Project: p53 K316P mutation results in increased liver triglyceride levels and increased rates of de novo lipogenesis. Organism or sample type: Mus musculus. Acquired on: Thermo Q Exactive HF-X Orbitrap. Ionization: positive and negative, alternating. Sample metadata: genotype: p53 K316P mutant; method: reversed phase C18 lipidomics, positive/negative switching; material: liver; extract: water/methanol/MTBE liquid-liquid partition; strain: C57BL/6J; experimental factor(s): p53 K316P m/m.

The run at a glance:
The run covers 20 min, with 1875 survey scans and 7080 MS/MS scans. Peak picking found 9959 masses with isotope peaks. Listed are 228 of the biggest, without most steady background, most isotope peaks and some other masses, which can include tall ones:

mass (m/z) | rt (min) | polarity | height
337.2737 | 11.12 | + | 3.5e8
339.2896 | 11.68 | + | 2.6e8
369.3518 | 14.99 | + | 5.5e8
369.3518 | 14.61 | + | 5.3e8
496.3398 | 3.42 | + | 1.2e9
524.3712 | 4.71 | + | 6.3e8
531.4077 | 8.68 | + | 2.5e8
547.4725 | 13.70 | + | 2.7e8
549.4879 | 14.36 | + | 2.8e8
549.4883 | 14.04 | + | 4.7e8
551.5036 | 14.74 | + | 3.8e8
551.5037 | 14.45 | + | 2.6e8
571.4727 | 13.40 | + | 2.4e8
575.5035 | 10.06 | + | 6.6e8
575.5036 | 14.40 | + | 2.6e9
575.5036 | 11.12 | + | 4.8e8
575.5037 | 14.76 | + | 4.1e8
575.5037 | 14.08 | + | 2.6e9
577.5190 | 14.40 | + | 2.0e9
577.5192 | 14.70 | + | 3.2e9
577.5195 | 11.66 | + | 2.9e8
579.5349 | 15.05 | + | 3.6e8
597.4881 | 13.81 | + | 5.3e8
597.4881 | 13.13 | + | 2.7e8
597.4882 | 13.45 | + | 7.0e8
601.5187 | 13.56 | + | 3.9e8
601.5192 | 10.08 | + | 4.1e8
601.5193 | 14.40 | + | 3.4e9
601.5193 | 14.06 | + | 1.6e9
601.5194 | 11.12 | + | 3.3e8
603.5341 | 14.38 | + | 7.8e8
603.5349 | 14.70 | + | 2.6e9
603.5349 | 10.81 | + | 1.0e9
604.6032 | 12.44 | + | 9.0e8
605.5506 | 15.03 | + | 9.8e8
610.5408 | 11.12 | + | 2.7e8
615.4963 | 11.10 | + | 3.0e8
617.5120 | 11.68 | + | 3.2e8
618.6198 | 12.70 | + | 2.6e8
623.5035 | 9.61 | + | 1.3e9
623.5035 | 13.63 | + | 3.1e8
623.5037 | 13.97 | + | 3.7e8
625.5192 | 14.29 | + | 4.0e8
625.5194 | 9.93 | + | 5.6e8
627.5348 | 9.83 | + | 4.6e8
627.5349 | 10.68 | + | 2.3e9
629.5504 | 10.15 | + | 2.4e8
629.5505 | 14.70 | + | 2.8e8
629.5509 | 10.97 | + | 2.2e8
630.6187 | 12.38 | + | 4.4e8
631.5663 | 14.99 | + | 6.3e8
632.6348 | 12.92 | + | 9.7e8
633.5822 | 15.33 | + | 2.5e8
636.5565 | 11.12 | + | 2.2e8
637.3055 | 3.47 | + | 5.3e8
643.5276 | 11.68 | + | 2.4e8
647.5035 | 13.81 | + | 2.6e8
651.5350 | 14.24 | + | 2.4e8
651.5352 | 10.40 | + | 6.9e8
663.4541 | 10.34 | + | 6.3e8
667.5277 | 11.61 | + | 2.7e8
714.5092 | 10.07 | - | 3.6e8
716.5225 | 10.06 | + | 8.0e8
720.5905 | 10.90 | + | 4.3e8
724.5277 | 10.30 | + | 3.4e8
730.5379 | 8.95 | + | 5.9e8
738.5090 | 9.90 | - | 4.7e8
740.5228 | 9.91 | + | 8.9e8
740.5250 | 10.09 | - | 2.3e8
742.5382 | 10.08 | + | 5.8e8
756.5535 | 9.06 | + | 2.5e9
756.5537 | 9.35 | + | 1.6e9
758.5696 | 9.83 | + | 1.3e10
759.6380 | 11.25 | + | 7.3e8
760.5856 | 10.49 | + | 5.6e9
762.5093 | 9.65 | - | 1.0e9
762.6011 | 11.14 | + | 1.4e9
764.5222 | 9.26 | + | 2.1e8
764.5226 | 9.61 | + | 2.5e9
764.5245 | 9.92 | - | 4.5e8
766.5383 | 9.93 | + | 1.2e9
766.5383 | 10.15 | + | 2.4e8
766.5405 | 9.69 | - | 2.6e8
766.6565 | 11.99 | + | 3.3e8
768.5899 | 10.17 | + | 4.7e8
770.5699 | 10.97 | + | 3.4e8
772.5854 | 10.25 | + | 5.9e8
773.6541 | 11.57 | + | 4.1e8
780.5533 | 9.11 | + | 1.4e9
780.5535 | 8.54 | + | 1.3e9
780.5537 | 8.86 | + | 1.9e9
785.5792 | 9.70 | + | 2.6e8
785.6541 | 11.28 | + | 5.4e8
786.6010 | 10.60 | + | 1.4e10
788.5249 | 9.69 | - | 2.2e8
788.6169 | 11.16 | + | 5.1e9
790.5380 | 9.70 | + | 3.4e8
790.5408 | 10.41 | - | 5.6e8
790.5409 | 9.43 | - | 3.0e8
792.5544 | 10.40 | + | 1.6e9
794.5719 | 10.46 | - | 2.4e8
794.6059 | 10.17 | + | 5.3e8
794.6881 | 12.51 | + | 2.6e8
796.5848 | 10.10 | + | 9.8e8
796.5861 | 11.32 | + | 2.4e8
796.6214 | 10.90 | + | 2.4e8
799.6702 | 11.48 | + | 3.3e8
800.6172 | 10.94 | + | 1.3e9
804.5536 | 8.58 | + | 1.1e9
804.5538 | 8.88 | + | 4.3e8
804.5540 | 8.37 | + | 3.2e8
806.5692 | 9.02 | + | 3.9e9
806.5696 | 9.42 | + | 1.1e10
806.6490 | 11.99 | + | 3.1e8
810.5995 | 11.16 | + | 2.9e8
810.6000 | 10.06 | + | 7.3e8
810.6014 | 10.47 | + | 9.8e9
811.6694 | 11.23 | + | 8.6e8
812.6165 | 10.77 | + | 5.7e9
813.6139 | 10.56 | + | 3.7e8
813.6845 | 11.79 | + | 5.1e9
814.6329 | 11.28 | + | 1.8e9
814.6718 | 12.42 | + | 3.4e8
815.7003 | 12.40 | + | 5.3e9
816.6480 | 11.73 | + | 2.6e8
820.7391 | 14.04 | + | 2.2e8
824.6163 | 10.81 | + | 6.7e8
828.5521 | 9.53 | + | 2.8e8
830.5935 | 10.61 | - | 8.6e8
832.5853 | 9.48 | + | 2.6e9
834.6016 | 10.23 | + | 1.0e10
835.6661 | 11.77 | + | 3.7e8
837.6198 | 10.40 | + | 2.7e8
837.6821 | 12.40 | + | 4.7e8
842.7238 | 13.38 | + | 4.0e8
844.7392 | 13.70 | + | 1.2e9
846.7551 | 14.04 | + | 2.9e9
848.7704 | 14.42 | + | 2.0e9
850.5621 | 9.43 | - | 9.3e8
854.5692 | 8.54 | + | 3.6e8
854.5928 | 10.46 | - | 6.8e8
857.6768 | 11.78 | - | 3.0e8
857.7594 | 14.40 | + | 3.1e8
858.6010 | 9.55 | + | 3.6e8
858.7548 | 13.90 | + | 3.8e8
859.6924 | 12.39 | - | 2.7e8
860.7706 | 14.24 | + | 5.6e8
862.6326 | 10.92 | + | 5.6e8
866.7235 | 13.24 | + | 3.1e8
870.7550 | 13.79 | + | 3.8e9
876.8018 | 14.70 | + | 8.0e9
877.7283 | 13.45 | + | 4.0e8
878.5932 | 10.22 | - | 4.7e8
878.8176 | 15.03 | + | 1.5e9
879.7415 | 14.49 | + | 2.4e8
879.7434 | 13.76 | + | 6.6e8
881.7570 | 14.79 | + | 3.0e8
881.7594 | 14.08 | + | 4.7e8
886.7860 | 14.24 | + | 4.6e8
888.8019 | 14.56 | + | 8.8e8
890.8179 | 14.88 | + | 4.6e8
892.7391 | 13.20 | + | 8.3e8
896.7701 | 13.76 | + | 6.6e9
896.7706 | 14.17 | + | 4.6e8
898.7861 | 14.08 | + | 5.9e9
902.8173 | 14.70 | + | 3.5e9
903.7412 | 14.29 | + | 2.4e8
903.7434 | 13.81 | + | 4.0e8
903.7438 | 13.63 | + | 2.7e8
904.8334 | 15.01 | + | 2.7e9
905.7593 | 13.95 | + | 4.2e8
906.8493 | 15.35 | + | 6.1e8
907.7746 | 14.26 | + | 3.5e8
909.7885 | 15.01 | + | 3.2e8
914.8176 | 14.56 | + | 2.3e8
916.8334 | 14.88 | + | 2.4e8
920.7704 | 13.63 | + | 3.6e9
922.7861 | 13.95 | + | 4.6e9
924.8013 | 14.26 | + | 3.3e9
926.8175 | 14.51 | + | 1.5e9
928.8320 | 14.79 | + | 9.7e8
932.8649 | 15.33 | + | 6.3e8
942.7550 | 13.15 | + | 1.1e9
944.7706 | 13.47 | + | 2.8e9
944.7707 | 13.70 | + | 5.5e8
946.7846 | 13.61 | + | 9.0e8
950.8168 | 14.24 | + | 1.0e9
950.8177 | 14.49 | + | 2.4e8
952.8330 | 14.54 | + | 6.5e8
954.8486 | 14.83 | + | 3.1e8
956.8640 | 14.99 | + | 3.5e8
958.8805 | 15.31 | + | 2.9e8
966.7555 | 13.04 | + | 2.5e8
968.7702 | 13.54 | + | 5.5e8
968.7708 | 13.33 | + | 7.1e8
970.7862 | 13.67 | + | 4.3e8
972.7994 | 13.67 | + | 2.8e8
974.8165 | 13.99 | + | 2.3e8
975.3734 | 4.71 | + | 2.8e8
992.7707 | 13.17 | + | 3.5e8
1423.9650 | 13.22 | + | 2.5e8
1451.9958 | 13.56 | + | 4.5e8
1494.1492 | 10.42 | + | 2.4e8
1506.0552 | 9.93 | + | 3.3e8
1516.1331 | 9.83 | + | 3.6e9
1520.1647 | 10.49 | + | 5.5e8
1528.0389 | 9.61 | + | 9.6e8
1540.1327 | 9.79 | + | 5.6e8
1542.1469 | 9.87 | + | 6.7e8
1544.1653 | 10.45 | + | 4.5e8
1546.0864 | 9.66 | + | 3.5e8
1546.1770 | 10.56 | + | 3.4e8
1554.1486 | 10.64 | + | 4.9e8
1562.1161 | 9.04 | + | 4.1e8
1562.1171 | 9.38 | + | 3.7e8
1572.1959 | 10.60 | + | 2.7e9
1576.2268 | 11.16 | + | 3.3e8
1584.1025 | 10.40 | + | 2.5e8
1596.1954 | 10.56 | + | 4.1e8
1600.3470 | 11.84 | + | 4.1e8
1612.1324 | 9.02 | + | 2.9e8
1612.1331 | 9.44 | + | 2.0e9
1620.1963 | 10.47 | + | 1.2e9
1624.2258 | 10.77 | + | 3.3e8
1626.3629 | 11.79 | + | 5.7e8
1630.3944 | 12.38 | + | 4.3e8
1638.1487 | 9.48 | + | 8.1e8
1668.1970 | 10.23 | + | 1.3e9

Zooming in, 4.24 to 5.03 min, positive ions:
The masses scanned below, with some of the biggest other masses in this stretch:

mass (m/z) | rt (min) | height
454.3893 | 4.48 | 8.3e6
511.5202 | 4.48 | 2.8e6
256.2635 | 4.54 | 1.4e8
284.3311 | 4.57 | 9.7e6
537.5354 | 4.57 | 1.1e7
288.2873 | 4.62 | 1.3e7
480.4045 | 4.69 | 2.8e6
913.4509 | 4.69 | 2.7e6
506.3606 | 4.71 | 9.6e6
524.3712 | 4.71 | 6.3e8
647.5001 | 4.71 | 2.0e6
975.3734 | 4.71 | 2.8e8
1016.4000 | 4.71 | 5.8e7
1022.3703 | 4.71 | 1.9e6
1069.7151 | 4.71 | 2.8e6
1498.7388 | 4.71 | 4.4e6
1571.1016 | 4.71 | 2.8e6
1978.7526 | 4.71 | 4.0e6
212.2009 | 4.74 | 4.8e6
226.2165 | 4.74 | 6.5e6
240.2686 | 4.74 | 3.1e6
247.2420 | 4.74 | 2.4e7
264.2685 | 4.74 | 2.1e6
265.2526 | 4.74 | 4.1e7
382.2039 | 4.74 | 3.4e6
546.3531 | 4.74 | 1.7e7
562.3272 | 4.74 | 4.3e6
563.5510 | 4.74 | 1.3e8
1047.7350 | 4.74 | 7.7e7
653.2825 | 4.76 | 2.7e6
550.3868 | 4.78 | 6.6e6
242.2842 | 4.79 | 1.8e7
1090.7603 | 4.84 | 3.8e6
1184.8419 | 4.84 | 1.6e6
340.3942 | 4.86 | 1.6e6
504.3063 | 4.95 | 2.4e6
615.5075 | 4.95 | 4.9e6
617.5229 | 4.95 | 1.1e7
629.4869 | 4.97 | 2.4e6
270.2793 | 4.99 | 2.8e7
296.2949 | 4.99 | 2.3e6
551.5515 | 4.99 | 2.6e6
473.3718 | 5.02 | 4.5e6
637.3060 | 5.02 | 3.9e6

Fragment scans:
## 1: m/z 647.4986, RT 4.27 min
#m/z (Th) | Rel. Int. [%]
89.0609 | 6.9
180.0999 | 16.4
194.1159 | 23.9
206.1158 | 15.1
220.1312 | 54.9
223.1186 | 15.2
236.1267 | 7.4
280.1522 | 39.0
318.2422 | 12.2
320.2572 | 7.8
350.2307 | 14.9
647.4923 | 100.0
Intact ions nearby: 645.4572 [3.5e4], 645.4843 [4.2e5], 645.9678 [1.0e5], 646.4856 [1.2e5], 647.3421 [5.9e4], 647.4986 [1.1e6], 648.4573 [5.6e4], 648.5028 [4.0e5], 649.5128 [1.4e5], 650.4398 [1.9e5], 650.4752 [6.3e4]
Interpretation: Formula candidates: C36H72O7P+ 0.13.

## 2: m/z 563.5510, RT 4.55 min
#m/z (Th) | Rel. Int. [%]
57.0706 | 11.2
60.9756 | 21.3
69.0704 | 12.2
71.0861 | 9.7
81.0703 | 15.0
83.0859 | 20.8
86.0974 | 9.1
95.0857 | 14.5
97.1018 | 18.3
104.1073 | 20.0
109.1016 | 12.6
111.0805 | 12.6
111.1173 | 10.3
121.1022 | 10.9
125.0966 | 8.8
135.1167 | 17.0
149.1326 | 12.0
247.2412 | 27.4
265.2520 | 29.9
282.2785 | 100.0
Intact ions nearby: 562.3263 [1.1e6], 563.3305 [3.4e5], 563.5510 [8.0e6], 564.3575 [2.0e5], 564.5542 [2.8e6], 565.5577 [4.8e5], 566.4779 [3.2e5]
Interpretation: Composition C36H71N2O2+; not identified further. Class: Fatty Acyls.
Peaks:
57.0706: C4H9+
69.0704: C5H9+
71.0861: C5H11+
81.0703: C6H9+
83.0859: C6H11+
86.0974: C5H12N+
95.0857: C7H11+
97.1018: C7H13+
104.1073: C5H14NO+
109.1016: C8H13+
111.0805: C7H11O+
111.1173: C8H15+
121.1022: C9H13+
125.0966: C8H13O+
135.1167: C10H15+
149.1326: C11H17+

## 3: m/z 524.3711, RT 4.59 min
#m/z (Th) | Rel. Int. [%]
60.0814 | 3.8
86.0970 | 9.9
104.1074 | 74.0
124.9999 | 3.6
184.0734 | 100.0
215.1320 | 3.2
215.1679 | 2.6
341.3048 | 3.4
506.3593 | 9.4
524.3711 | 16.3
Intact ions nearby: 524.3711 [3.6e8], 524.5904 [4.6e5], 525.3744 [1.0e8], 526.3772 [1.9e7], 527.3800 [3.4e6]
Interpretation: Fragments are those of a lysophosphatidylcholine. Mass fits LPC 18:0, C26H54NO7P, as [M+H]+. The spectrum gives chain length, not branching or attachment site.
Peaks:
86.0970: C5H12N+
104.1074: C5H14NO+
184.0734: C5H15NO4P+
524.3711: precursor

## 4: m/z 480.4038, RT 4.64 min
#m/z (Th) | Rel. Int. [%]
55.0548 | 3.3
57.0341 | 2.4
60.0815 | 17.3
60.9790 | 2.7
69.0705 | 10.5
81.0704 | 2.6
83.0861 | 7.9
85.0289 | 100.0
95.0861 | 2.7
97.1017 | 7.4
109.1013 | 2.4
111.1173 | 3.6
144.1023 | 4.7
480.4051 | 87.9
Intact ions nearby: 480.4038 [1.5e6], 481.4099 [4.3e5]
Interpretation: Composition C29H54NO4+; not identified further. Class: Fatty Acyls. This scan alone may not settle the call.
Peaks:
60.0815: C3H10N+
69.0705: C5H9+
83.0861: C6H11+
85.0289: C4H5O2+
97.1017: C7H13+
144.1023: C7H14NO2+
480.4051: precursor

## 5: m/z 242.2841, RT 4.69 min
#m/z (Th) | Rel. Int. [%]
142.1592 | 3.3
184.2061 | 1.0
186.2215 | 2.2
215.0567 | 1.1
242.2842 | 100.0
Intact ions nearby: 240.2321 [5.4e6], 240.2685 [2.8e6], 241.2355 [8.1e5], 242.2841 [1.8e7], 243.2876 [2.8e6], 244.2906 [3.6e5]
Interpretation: [M]+ of C16H36N, probably Tetrabutylammonium, CCCC[N+](CCCC)(CCCC)CCCC. Class: Organonitrogen compounds.
Peaks:
142.1592: C9H20N+
184.2061: C12H26N+ (loss of C4H10)
186.2215: C12H28N+ (loss of C4H8)
242.2842: precursor
Candidates for C16H36N [M]+, with the chance of each:
Tetrabutylammonium, CCCC[N+](CCCC)(CCCC)CCCC: 0.74
none of these: 0.26

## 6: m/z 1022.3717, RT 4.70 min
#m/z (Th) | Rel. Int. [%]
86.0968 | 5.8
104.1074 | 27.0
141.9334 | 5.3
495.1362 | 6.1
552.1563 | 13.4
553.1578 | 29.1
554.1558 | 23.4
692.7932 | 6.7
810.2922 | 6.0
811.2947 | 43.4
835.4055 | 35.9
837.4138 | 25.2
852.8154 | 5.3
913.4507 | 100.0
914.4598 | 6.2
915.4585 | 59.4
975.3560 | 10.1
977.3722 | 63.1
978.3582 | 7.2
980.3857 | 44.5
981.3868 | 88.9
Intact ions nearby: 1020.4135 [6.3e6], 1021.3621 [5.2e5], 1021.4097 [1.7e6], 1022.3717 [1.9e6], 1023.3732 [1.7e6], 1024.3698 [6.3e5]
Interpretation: Fragments with one fitting formula: 104.1074 C5H14NO+, 86.0968 C5H12N+. Often a marker: 104.1074 (choline); isomers are possible.

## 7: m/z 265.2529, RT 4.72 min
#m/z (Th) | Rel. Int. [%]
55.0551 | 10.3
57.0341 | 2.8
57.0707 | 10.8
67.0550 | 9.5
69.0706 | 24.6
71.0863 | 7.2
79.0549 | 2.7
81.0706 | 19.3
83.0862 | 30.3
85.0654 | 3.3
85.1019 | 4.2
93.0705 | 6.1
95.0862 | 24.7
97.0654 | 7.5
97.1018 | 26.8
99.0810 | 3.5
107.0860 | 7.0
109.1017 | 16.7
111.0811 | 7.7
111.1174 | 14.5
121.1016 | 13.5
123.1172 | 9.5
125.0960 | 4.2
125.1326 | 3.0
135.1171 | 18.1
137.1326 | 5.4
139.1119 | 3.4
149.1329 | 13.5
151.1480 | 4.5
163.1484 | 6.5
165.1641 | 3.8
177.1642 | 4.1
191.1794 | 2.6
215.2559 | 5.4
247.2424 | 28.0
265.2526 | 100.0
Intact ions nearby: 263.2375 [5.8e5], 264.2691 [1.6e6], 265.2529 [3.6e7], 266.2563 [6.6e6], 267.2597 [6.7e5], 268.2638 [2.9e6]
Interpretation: Composition C18H33O+; not identified further. Class: Fatty Acyls. May be an in-source fragment.
Peaks:
55.0551: C4H7+
57.0341: C3H5O+
57.0707: C4H9+
67.0550: C5H7+
69.0706: C5H9+
71.0863: C5H11+
79.0549: C6H7+
81.0706: C6H9+
83.0862: C6H11+
85.0654: C5H9O+
85.1019: C6H13+
93.0705: C7H9+
95.0862: C7H11+
97.0654: C6H9O+
97.1018: C7H13+
99.0810: C6H11O+
107.0860: C8H11+
109.1017: C8H13+
111.0811: C7H11O+
111.1174: C8H15+
121.1016: C9H13+
123.1172: C9H15+
125.0960: C8H13O+
125.1326: C9H17+
135.1171: C10H15+
137.1326: C10H17+
139.1119: C9H15O+
149.1329: C11H17+
151.1480: C11H19+
163.1484: C12H19+
165.1641: C12H21+
177.1642: C13H21+ (loss of C5H12O)
191.1794: C14H23+ (loss of C4H10O)
247.2424: C18H31+ (loss of H2O)
265.2526: precursor

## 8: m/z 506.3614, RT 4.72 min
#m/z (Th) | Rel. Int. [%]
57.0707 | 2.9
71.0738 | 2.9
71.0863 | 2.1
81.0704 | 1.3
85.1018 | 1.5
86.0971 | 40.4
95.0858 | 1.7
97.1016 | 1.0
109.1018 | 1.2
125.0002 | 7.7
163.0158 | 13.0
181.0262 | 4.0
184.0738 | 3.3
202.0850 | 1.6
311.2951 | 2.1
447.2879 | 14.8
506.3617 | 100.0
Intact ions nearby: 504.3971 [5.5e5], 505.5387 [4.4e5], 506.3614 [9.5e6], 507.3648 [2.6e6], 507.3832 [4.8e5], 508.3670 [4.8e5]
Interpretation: Elutes with scan 3, and the two masses fit one molecule, C26H54NO7P, as [M+H]+ there and [M+H-H2O]+ here. So this ion is probably C26H53NO6P+.
Peaks:
57.0707: C4H9+
71.0863: C5H11+
86.0971: C5H12N+
95.0858: C7H11+
125.0002: C2H6O4P+
163.0158: C5H8O4P+
181.0262: C5H10O5P+
184.0738: C5H15NO4P+
202.0850: C5H17NO5P+
311.2951: C20H39O2+
447.2879: C23H44O6P+ (loss of C3H9N)
506.3617: precursor

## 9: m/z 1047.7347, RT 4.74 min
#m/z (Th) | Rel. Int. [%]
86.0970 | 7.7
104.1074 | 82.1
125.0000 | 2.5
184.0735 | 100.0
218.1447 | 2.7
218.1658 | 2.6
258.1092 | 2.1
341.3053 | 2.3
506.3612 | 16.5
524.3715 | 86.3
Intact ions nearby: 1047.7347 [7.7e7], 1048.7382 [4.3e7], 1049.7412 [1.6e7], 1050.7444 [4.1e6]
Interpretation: Comes out with scan 3, and the two masses fit one molecule, C26H54NO7P, as [M+H]+ there and [2M+H]+ here. So this ion is probably C52H109N2O14P2+.
Peaks:
86.0970: C5H12N+
104.1074: C5H14NO+
184.0735: C5H15NO4P+
506.3612: C26H53NO6P+

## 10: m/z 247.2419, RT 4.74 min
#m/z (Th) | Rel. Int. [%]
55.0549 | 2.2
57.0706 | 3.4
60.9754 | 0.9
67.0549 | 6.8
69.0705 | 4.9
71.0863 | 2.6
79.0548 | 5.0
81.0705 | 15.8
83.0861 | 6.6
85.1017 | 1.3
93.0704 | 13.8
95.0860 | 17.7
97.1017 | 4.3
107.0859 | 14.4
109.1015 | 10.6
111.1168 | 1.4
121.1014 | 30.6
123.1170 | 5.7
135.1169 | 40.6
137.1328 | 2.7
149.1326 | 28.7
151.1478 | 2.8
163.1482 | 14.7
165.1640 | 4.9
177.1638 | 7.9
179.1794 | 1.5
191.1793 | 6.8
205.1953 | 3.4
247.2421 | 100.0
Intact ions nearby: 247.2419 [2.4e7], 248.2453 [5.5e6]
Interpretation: Elutes with scan 7, which has this ion among its fragments, so it may be a piece formed before the scan. Without that clue: Composition C18H31+; not identified further. May be an in-source fragment.
Peaks:
55.0549: C4H7+
57.0706: C4H9+
67.0549: C5H7+
69.0705: C5H9+
71.0863: C5H11+
79.0548: C6H7+
81.0705: C6H9+
83.0861: C6H11+
93.0704: C7H9+
95.0860: C7H11+
97.1017: C7H13+
107.0859: C8H11+
109.1015: C8H13+
121.1014: C9H13+
123.1170: C9H15+
135.1169: C10H15+
137.1328: C10H17+
149.1326: C11H17+ (loss of C7H14)
151.1478: C11H19+ (loss of C7H12)
163.1482: C12H19+ (loss of C6H12)
165.1640: C12H21+ (loss of C6H10)
177.1638: C13H21+ (loss of C5H10)
191.1793: C14H23+ (loss of C4H8)
205.1953: C15H25+ (loss of C3H6)
247.2421: precursor

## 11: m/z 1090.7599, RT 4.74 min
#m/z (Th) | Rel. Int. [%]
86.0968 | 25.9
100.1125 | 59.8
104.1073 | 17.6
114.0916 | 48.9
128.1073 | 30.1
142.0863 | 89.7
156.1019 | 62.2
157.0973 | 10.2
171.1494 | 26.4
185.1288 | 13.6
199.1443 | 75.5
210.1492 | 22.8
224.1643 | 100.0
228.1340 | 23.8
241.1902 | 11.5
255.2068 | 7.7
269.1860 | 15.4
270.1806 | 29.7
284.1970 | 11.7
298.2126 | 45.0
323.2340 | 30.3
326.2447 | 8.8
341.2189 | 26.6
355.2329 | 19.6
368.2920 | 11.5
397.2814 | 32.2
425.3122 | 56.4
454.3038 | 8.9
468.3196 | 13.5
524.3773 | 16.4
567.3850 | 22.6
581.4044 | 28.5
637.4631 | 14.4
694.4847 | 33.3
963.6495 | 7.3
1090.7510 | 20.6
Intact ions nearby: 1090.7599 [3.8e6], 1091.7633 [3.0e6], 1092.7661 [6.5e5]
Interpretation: C55H100N11O11+; most likely C55H99N11O11 as [M+H]+. No structure assigned.
Peaks:
86.0968: C5H12N+
100.1125: C6H14N+
104.1073: C5H14NO+
114.0916: C6H12NO+
128.1073: C7H14NO+
142.0863: C7H12NO2+
156.1019: C8H14NO2+
157.0973: C7H13N2O2+
171.1494: C9H19N2O+
185.1288: C9H17N2O2+
199.1443: C10H19N2O2+
210.1492: C12H20NO2+
255.2068: C14H27N2O2+
269.1860: C14H25N2O3+
284.1970: C14H26N3O3+
298.2126: C15H28N3O3+
323.2340: C18H31N2O3+
326.2447: C17H32N3O3+
368.2920: C20H38N3O3+
963.6495: C49H87N8O11+
1090.7510: precursor
Candidates for C55H99N11O11 [M+H]+, with the chance of each:
CCC1NC(=O)CN(C)C(=O)C(C(C)C)N(C)C(=O)C(CC(C)C)N(C)C(=O)C(CC(C)C)N(C)C(=O)C(C)NC(=O)C(C)NC(=O)C(CC(C)C)N(C)C(=O)C(C(C)C)NC(=O)C(CC(C)C)N(C)C(=O)CN(C)C1=O: 0.17
none of these: 0.83

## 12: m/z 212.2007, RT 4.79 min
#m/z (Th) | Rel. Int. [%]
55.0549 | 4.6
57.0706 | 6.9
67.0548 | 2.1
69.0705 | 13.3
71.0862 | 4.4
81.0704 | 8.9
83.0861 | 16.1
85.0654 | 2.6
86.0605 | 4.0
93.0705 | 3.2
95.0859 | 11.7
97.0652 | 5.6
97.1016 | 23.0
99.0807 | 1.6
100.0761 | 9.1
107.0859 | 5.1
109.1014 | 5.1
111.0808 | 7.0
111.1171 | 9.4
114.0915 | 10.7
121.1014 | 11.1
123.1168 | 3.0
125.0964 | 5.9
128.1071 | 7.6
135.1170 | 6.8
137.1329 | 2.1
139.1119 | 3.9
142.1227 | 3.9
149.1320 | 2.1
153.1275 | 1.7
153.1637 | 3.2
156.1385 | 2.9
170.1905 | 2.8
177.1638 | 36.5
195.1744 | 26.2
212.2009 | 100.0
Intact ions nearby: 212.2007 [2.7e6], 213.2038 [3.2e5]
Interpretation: Composition C13H26NO+; not identified further.
Peaks:
55.0549: C4H7+
57.0706: C4H9+
67.0548: C5H7+
69.0705: C5H9+
71.0862: C5H11+
81.0704: C6H9+
83.0861: C6H11+
85.0654: C5H9O+
86.0605: C4H8NO+
93.0705: C7H9+
95.0859: C7H11+
97.0652: C6H9O+
97.1016: C7H13+
99.0807: C6H11O+
100.0761: C5H10NO+
107.0859: C8H11+
109.1014: C8H13+
111.0808: C7H11O+
111.1171: C8H15+
114.0915: C6H12NO+ (loss of C7H14)
123.1168: C9H15+ (loss of C4H11NO)
125.0964: C8H13O+ (loss of C5H13N)
128.1071: C7H14NO+ (loss of C6H12)
135.1170: C10H15+
137.1329: C10H17+ (loss of C3H9NO)
139.1119: C9H15O+ (loss of C4H11N)
142.1227: C8H16NO+ (loss of C5H10)
153.1275: C10H17O+ (loss of C3H9N)
153.1637: C11H21+ (loss of C2H5NO)
156.1385: C9H18NO+ (loss of C4H8)
170.1905: C11H24N+ (loss of C2H2O)
177.1638: C13H21+ (loss of H2O + NH3)
195.1744: C13H23O+ (loss of NH3)
212.2009: precursor

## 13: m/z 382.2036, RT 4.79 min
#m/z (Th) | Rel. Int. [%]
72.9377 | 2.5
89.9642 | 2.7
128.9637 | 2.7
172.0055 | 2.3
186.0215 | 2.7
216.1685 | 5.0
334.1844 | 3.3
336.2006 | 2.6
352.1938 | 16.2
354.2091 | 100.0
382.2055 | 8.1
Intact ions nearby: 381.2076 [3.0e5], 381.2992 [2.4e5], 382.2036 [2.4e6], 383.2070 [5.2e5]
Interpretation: Precursor loses CO to 354.2091, CH2O to 352.1938.

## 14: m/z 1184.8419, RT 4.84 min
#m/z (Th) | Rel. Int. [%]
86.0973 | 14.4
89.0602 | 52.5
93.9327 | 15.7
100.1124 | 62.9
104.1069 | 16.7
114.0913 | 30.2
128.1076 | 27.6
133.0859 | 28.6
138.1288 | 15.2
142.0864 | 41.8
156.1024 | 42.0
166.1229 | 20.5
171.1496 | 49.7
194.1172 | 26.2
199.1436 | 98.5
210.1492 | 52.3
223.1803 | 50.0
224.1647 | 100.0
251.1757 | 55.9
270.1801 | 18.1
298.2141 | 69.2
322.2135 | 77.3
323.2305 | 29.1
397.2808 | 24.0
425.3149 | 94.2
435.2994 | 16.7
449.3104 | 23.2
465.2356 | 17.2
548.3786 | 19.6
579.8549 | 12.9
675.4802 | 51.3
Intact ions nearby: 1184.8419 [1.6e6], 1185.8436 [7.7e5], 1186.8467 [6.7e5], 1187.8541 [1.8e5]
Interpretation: [M+H]+ of C62H109N11O11; a weak lead is CC=CCC(C)C=C1C(=O)NC(CC)C(=O)N(C)CC(=O)N(C)C(CC(C)C)C(=O)NC(C(C)C)C(=O)N(C)C(CC(C)C)C(=O)NC(C)C(=O)NC(C)C(=O)N(C)C(CC(C)C)C(=O)N(C)C(CC(C)C)C(=O)N(C)C(C(C)C)C(=O)N1C or something close to it.
Peaks:
86.0973: C5H12N+
100.1124: C6H14N+
104.1069: C5H14NO+
114.0913: C6H12NO+
128.1076: C7H14NO+
138.1288: C9H16N+
142.0864: C7H12NO2+
156.1024: C8H14NO2+
166.1229: C10H16NO+
171.1496: C9H19N2O+
194.1172: C9H14N4O+•
210.1492: C12H20NO2+
224.1647: C13H22NO2+
251.1757: C14H23N2O2+
270.1801: C9H20N9O+
298.2141: C15H28N3O3+
322.2135: C17H28N3O3+
Candidates, with the chance of each:
CC=CCC(C)C=C1C(=O)NC(CC)C(=O)N(C)CC(=O)N(C)C(CC(C)C)C(=O)NC(C(C)C)C(=O)N(C)C(CC(C)C)C(=O)NC(C)C(=O)NC(C)C(=O)N(C)C(CC(C)C)C(=O)N(C)C(CC(C)C)C(=O)N(C)C(C(C)C)C(=O)N1C as [M+H]+: 0.21
CC=CCC(C)C1CC(C)C2C(=O)N(C)C1C(=O)NC(CC)C(=O)N(C)CC(=O)N(C)C(CC(C)C)C(=O)NC(C(C)C)C(=O)N(C)C(CC(C)C)C(=O)NC(C)C(=O)NC(C)C(=O)N(C)C(CC(C)C)C(=O)N(C)C(CC(C)C)C(=O)N2C as [M+H]+: 0.05
Isocyclosporin A, CC=CCC(C)C1OC(=O)C(C(C)C)N(C)C(=O)C(CC(C)C)N(C)C(=O)C(CC(C)C)N(C)C(=O)C(C)NC(=O)C(C)NC(=O)C(CC(C)C)N(C)C(=O)C(C(C)C)NC(=O)C(CC(C)C)N(C)C(=O)CN(C)C(=O)C(CC)NC(=O)C1NC as [M+H-H2O]+: 0.03
none of these: 0.71

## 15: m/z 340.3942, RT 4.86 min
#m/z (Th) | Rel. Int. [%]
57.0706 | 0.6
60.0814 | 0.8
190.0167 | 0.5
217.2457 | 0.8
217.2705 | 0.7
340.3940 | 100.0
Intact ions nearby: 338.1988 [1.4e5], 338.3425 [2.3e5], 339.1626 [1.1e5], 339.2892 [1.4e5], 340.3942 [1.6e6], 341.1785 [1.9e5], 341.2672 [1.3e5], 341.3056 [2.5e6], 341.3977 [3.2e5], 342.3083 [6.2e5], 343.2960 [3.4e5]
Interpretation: Ion formula probably C23H50N+. This scan alone may not settle the call.

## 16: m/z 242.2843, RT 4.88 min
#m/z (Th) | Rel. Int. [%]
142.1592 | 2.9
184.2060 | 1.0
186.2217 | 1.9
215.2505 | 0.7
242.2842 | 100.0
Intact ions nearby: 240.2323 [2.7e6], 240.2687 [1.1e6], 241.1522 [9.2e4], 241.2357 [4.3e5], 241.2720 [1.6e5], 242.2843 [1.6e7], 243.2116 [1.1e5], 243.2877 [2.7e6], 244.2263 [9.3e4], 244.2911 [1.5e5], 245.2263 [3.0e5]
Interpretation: [M]+ of C16H36N, probably Tetrabutylammonium, CCCC[N+](CCCC)(CCCC)CCCC. Class: Organonitrogen compounds.
Peaks:
142.1592: C9H20N+
184.2060: C12H26N+ (loss of C4H10)
186.2217: C12H28N+ (loss of C4H8)
242.2842: precursor
Candidates for C16H36N [M]+, with the chance of each:
Tetrabutylammonium, CCCC[N+](CCCC)(CCCC)CCCC: 0.81
none of these: 0.19

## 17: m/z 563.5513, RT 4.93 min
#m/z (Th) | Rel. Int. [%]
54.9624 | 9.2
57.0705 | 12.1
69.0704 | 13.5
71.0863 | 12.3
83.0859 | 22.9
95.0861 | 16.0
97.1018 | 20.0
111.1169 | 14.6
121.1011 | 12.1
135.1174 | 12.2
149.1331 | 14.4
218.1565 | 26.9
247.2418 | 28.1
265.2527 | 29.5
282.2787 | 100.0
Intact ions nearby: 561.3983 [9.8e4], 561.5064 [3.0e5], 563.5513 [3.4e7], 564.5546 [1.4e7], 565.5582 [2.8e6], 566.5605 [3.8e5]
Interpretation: Composition C36H71N2O2+; not identified further. Class: Fatty Acyls.
Peaks:
57.0705: C4H9+
69.0704: C5H9+
71.0863: C5H11+
83.0859: C6H11+
95.0861: C7H11+
97.1018: C7H13+
111.1169: C8H15+
121.1011: C9H13+
135.1174: C10H15+
149.1331: C11H17+
247.2418: C18H31+
265.2527: C18H33O+

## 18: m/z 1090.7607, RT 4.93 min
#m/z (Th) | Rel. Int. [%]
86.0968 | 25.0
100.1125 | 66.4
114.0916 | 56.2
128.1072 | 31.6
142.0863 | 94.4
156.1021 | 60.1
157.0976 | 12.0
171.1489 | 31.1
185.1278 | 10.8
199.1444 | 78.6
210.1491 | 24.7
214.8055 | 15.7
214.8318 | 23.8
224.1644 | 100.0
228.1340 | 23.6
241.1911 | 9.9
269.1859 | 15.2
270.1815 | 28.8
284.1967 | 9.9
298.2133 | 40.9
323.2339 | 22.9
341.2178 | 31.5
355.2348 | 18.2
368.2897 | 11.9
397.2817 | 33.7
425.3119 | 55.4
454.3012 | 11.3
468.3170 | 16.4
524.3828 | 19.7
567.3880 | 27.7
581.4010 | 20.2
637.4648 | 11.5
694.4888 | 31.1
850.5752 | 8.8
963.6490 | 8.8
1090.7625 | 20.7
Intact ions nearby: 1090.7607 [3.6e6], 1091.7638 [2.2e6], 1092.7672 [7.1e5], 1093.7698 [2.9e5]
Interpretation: C55H100N11O11+; most likely C55H99N11O11 as [M+H]+. No structure assigned.
Peaks:
86.0968: C5H12N+
100.1125: C6H14N+
114.0916: C6H12NO+
128.1072: C7H14NO+
142.0863: C7H12NO2+
156.1021: C8H14NO2+
157.0976: C7H13N2O2+
171.1489: C9H19N2O+
199.1444: C10H19N2O2+
210.1491: C12H20NO2+
228.1340: C8H16N6O2+•
241.1911: C13H25N2O2+
270.1815: C13H24N3O3+
298.2133: C15H28N3O3+
323.2339: C18H31N2O3+
963.6490: C49H87N8O11+
1090.7625: precursor
Candidates for C55H99N11O11 [M+H]+, with the chance of each:
CCC1NC(=O)CN(C)C(=O)C(C(C)C)N(C)C(=O)C(CC(C)C)N(C)C(=O)C(CC(C)C)N(C)C(=O)C(C)NC(=O)C(C)NC(=O)C(CC(C)C)N(C)C(=O)C(C(C)C)NC(=O)C(CC(C)C)N(C)C(=O)CN(C)C1=O: 0.17
none of these: 0.83

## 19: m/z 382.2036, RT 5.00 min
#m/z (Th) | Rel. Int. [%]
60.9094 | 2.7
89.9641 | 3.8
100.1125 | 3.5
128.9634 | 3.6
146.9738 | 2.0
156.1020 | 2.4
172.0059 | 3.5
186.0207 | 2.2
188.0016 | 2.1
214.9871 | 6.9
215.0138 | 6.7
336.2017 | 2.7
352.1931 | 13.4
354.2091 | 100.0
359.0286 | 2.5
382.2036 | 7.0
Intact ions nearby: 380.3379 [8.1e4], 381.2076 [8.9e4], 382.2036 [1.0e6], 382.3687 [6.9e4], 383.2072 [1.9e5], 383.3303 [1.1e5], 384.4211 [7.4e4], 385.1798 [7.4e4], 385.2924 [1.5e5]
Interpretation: Precursor loses CO to 354.2091, CH2O to 352.1931.

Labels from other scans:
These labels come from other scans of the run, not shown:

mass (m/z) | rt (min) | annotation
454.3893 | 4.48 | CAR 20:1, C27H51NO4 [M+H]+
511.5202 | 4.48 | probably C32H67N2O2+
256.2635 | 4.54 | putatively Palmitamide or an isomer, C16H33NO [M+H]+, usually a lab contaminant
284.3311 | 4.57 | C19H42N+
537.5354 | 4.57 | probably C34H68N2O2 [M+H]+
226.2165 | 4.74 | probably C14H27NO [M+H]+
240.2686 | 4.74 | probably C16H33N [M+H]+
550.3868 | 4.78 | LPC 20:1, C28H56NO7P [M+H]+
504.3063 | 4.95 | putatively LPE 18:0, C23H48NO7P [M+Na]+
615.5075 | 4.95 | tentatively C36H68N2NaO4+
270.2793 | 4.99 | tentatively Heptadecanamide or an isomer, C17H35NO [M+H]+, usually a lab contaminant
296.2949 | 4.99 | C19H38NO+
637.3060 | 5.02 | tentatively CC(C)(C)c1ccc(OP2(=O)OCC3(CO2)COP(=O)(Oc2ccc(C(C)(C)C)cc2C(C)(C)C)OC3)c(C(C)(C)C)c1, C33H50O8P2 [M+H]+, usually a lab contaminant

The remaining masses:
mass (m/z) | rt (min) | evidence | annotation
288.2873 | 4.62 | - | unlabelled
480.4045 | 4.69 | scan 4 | probably C29H54NO4+
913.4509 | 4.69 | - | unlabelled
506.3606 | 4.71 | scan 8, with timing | probably [M+H-H2O]+ of the molecule that gives 524.3712 (LPC 18:0)
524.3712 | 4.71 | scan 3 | LPC 18:0, C26H54NO7P [M+H]+
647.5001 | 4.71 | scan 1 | unlabelled
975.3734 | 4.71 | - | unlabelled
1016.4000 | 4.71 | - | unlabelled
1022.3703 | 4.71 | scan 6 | unlabelled
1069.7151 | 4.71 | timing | probably [2M+Na]+ of the molecule that gives 524.3712 (LPC 18:0)
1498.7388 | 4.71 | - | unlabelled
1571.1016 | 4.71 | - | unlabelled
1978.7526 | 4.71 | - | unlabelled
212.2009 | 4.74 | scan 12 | C13H26NO+
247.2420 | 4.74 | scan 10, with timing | C18H31+, probably an in-source fragment of the molecule that gives 265.2526 (C18H33O+)
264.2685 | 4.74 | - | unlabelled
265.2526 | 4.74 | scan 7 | C18H33O+
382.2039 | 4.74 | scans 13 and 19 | unlabelled
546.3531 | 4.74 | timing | probably [M+Na]+ of the molecule that gives 524.3712 (LPC 18:0)
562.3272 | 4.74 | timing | probably [M+K]+ of the molecule that gives 524.3712 (LPC 18:0)
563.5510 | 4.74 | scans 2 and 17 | C36H71N2O2+
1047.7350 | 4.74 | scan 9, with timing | probably [2M+H]+ of the molecule that gives 524.3712 (LPC 18:0)
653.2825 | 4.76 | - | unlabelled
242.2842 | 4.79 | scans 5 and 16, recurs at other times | likely Tetrabutylammonium, C16H36N [M]+, usually a lab contaminant (perhaps background, or a peak's tail)
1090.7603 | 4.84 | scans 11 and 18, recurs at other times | probably C55H99N11O11 [M+H]+ (perhaps background, or a peak's tail)
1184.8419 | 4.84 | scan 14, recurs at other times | tentatively CC=CCC(C)C=C1C(=O)NC(CC)C(=O)N(C)CC(=O)N(C)C(CC(C)C)C(=O)NC(C(C)C)C(=O)N(C)C(CC(C)C)C(=O)NC(C)C(=O)NC(C)C(=O)N(C)C(CC(C)C)C(=O)N(C)C(CC(C)C)C(=O)N(C)C(C(C)C)C(=O)N1C or an isomer, C62H109N11O11 [M+H]+ (perhaps background, or a peak's tail)
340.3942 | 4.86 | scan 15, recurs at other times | tentatively C23H50N+ (perhaps background, or a peak's tail)
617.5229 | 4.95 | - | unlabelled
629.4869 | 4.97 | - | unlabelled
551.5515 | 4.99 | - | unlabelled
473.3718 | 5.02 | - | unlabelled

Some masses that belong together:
- At 4.71 min, 6 masses probably come from one molecule, LPC 18:0 (C26H54NO7P): 524.3712 [M+H]+, 546.3531 [M+Na]+, 562.3272 [M+K]+, 506.3606 [M+H-H2O]+, 1047.7350 [2M+H]+ and 1069.7151 [2M+Na]+.